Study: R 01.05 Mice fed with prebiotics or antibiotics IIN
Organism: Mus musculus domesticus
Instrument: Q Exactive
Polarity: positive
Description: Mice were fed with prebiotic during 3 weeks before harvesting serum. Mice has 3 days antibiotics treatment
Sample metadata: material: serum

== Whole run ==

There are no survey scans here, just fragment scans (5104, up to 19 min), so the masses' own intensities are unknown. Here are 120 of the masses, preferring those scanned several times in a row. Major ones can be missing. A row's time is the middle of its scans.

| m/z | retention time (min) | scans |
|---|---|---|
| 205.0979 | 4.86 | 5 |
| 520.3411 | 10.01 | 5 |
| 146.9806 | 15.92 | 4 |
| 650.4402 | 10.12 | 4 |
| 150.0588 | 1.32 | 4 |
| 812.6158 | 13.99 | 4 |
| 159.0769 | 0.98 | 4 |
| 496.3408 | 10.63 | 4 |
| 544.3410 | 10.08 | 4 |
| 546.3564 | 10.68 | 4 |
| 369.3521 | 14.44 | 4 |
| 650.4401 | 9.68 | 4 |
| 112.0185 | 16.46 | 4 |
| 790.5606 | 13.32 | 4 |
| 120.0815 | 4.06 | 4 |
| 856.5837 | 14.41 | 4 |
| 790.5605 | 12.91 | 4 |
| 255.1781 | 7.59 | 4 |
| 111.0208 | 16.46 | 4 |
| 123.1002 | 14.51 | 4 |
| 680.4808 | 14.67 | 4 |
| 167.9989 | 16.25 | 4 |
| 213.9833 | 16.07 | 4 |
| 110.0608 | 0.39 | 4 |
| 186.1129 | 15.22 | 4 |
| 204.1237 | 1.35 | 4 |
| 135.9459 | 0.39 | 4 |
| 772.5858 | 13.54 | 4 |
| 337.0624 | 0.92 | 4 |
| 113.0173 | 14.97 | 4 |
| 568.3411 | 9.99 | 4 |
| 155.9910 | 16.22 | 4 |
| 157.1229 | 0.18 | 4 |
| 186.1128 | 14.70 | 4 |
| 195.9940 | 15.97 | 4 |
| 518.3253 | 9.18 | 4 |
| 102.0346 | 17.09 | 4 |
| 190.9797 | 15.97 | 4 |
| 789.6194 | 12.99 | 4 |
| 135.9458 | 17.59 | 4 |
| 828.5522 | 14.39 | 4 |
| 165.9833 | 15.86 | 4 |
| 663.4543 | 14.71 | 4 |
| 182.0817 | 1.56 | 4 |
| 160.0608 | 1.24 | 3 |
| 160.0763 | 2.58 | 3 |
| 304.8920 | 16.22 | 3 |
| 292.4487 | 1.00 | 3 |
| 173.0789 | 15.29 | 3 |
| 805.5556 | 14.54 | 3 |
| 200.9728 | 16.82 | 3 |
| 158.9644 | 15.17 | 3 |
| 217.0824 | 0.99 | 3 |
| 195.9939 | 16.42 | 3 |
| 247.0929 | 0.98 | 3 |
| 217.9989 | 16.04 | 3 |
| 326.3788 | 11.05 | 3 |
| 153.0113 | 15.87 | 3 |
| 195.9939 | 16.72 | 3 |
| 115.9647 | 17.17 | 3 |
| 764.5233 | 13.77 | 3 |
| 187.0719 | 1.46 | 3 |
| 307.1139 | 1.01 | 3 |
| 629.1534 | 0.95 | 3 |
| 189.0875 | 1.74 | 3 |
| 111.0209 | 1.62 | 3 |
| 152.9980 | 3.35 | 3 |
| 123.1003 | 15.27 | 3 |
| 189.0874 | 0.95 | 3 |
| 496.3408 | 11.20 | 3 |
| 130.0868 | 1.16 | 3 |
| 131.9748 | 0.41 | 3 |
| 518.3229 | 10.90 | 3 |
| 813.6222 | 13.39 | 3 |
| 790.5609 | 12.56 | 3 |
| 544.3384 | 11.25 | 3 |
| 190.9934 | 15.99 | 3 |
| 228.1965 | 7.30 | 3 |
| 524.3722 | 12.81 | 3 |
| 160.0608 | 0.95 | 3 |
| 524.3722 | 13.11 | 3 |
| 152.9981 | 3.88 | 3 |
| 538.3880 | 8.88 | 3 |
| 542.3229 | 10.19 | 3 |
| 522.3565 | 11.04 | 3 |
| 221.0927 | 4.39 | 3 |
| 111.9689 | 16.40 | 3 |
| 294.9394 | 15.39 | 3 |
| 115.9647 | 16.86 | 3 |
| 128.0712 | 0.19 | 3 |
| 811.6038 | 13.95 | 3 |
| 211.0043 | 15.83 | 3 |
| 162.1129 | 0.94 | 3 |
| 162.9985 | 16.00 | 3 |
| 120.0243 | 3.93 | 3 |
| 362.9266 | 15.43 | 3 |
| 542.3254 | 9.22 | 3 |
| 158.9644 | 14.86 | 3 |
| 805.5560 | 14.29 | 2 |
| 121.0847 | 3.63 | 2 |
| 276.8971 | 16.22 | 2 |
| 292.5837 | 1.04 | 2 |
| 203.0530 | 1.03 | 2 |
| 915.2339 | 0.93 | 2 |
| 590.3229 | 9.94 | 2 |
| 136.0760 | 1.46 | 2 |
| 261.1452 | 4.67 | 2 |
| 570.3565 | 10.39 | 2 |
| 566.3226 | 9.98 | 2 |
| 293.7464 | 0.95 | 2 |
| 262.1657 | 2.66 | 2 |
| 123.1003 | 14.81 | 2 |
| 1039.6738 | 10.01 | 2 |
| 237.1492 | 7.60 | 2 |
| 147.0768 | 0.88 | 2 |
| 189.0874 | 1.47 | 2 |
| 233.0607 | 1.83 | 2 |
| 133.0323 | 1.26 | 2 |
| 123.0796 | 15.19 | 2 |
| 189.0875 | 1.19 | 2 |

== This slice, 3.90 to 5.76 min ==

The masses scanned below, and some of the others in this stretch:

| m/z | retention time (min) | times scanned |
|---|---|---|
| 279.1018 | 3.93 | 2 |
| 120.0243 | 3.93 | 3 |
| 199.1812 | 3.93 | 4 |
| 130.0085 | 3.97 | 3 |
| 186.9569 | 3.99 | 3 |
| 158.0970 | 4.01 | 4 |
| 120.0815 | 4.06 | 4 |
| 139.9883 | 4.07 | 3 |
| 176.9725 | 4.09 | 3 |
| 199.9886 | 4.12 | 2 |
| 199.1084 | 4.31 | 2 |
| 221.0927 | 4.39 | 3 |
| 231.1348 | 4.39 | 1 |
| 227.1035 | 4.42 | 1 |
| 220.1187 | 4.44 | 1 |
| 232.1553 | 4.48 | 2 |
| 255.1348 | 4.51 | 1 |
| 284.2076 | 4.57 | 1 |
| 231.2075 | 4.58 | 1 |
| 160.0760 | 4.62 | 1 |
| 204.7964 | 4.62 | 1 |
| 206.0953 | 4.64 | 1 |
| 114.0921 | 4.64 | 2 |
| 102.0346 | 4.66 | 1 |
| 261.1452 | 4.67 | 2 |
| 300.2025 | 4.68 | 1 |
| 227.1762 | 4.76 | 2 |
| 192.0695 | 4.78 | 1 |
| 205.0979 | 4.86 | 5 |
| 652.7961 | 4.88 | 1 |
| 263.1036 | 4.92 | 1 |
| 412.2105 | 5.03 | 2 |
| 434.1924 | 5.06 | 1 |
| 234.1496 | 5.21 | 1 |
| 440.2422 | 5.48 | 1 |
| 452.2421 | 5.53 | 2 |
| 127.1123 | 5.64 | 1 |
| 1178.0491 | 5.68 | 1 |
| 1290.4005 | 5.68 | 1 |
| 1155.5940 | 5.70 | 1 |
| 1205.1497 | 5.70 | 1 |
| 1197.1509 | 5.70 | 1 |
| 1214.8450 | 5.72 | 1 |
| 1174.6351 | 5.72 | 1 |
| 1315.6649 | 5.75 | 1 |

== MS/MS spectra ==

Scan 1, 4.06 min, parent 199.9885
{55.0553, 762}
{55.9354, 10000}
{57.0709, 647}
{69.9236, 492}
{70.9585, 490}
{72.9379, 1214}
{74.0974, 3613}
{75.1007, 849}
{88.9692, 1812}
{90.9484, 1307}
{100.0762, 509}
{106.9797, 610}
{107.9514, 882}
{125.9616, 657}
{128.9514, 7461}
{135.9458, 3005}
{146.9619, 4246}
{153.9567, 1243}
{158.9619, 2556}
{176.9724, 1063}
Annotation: Likely inorganic or metal-containing ion. (p = 0.80)

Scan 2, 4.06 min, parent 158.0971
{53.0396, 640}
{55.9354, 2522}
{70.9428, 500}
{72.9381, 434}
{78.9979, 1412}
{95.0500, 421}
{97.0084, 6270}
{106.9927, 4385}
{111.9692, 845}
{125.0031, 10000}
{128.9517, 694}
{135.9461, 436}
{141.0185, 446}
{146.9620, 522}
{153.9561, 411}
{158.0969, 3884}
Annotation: Best ion formula, uncertain: C11H12N+. May be an in-source fragment. Much of the strong signal is not assigned to this ion.

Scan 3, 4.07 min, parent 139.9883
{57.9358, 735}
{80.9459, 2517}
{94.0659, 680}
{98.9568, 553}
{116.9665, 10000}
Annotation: Likely inorganic or metal-containing ion. (p = 0.80)

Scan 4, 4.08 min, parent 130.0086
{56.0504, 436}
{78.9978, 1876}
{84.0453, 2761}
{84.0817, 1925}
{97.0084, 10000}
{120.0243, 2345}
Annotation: Likely aluminium adduct ion: AlC3H5NO3+. (p = 0.52)

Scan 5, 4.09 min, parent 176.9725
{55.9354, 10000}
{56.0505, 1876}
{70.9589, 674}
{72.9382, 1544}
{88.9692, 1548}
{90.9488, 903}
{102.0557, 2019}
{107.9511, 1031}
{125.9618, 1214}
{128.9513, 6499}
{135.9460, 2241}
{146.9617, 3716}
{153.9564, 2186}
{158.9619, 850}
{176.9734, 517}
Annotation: Likely inorganic or metal-containing ion. (p = 0.80)

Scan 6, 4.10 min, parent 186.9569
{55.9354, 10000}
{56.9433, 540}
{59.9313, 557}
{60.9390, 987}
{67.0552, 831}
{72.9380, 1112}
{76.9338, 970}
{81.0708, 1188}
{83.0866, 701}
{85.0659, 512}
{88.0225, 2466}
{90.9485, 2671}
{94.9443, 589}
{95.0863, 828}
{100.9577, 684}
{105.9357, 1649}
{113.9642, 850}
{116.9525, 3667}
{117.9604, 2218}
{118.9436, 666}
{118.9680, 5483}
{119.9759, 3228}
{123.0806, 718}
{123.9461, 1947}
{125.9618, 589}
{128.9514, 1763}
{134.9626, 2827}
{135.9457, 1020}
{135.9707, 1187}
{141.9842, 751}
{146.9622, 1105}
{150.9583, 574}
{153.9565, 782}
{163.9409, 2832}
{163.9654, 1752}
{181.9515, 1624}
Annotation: Likely inorganic or metal-containing ion. (p = 0.80)

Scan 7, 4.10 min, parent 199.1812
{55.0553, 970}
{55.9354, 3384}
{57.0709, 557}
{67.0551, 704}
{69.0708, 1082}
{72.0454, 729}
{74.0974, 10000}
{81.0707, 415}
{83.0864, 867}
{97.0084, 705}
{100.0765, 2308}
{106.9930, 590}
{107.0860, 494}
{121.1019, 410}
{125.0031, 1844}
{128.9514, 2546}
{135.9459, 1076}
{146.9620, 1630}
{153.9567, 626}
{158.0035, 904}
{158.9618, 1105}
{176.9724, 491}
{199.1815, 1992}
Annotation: Best ion formula, uncertain: C11H23N2O+. (p = 0.57).
Possible structures for C11H22N2O [M+H]+ (probability):
3-cyclohexyl-1,1-diethylurea, CCN(CC)C(=O)NC1CCCCC1 0.35
other 0.65
Peak formulas, by exact mass:
55.0553: C4H7+
57.0709: C4H9+
67.0551: C5H7+
69.0708: C5H9+
72.0454: C3H6NO+
74.0974: C4H12N+
81.0707: C6H9+
83.0864: C6H11+
100.0765: C5H10NO+
107.0860: C8H11+
121.1019: C9H13+
199.1815: C11H23N2O+ precursor

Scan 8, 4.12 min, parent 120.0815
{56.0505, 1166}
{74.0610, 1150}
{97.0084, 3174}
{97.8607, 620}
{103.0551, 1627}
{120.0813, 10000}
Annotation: Ion formula C8H10N+; adduct and structure open. This scan alone may not settle the call.

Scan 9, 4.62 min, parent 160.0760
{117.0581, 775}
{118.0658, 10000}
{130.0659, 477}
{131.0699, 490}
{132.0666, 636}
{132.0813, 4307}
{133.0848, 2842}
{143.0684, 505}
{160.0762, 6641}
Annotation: [M+H]+ of C10H9NO; a weak lead is Indole-3-acetaldehyde, O=CCc1c[nH]c2ccccc12 or something close to it. (p = 0.69). Likely class: Indoles and derivatives.
Possible structures for C10H9NO [M+H]+ (probability):
Indole-3-acetaldehyde, O=CCc1c[nH]c2ccccc12 0.36
other 0.64
Peak formulas, by exact mass:
118.0658: C8H8N+
130.0659: C9H8N+
132.0813: C9H10N+
160.0762: C10H10NO+ precursor

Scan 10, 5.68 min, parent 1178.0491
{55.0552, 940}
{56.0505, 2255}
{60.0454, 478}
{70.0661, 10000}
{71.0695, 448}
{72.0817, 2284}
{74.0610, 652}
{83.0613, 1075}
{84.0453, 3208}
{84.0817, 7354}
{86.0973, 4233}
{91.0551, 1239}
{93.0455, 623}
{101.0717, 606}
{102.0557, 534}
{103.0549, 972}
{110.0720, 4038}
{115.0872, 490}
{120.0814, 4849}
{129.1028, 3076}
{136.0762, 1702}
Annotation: No confident formula. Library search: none.

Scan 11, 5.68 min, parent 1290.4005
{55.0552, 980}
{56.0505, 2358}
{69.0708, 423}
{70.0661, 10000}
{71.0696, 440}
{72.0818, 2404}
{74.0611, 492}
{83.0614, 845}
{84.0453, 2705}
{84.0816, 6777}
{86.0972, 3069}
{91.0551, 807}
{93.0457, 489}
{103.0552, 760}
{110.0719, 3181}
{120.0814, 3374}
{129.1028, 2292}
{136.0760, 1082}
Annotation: No confident formula. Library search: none.

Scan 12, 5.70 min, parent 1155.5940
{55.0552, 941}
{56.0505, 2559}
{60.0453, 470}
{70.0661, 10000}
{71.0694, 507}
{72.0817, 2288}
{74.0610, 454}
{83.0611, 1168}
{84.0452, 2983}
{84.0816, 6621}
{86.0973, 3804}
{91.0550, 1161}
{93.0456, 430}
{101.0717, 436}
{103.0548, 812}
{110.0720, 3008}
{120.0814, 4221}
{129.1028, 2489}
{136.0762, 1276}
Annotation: No confident formula. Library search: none.

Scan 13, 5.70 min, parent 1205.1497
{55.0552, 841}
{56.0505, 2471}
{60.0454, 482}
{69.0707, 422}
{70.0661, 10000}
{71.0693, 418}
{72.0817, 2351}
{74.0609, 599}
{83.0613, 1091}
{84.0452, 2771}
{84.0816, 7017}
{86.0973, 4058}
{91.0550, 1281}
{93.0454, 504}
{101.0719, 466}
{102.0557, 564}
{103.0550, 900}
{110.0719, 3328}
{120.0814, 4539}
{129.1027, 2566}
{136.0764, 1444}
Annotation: No confident formula. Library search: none.

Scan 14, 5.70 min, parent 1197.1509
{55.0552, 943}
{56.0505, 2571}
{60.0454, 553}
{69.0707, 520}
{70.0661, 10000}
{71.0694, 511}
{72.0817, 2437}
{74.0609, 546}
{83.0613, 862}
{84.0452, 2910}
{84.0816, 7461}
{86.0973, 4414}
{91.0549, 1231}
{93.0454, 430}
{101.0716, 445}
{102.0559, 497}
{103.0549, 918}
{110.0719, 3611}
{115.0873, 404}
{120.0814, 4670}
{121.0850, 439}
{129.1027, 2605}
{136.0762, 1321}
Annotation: No confident formula. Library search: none.

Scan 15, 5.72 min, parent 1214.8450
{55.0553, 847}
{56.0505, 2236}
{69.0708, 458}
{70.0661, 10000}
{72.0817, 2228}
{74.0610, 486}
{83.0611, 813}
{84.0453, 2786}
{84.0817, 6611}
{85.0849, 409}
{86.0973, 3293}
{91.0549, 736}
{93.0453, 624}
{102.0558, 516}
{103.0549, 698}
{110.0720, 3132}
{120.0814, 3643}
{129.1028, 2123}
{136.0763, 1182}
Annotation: No confident formula. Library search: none.

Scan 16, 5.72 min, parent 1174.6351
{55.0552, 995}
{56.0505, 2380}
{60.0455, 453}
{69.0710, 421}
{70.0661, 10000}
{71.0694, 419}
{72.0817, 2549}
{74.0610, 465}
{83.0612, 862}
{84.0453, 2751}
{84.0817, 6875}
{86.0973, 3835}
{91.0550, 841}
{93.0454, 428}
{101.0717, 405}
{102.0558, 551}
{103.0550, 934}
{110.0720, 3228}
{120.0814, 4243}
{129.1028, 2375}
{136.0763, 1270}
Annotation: No confident formula. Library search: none.

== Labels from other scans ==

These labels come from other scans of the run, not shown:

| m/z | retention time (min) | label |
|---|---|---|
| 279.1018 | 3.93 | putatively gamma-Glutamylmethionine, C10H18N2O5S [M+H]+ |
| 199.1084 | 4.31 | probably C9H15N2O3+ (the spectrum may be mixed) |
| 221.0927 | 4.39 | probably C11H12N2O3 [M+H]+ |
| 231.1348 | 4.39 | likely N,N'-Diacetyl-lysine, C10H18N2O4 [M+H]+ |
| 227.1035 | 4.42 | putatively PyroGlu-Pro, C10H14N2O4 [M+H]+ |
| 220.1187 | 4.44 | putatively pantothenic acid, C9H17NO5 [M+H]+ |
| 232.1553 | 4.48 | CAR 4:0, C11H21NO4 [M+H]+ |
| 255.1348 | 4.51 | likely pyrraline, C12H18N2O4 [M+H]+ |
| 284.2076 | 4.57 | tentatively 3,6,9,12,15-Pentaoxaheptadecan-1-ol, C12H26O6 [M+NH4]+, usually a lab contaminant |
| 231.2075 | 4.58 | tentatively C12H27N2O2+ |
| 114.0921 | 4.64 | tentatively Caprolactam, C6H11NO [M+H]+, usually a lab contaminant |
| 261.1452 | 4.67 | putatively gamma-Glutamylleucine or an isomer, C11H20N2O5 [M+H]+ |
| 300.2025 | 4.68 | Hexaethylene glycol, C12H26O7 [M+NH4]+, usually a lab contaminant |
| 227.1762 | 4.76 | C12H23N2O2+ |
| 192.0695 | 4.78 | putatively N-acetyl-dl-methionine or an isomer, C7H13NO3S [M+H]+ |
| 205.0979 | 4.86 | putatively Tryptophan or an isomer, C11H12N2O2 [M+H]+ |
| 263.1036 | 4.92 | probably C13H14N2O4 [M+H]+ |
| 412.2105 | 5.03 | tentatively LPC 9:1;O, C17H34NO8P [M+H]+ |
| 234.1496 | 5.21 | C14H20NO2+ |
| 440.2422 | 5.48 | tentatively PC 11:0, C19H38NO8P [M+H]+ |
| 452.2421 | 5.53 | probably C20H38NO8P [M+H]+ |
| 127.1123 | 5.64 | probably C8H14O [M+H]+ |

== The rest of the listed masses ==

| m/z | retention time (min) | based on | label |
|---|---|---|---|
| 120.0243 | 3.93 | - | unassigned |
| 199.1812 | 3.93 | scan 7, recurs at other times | tentatively C11H23N2O+ (perhaps background, or a peak's tail) |
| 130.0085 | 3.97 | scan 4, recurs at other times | probably an aluminium adduct ion (perhaps background, or a peak's tail) |
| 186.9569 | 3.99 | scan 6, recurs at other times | probably an inorganic or metal-containing ion (perhaps background, or a peak's tail) |
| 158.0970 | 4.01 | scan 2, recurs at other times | tentatively C11H12N+ (the spectrum may be mixed) (perhaps background, or a peak's tail) |
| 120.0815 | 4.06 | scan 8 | probably C8H10N+ |
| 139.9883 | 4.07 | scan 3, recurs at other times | probably an inorganic or metal-containing ion (perhaps background, or a peak's tail) |
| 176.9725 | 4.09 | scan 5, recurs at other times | probably an inorganic or metal-containing ion (perhaps background, or a peak's tail) |
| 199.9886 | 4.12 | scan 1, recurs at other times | probably an inorganic or metal-containing ion (perhaps background, or a peak's tail) |
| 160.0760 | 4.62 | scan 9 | tentatively Indole-3-acetaldehyde or an isomer, C10H9NO [M+H]+ |
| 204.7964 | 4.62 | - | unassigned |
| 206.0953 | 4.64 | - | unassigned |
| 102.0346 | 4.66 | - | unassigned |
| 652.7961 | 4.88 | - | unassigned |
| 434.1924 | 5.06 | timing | probably [M+Na]+ of the molecule that gives 412.2105 (tentatively LPC 9:1;O) |
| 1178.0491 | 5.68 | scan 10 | unassigned |
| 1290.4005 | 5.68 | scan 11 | unassigned |
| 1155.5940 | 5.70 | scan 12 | unassigned |
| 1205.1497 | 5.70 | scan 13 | unassigned |
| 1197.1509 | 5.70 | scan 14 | unassigned |
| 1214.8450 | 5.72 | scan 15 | unassigned |
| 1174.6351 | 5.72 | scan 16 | unassigned |
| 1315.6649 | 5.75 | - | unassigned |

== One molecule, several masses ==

- At 5.03 min, 2 masses probably come from one molecule, tentatively LPC 9:1;O (C17H34NO8P): 412.2105 [M+H]+ and 434.1924 [M+Na]+.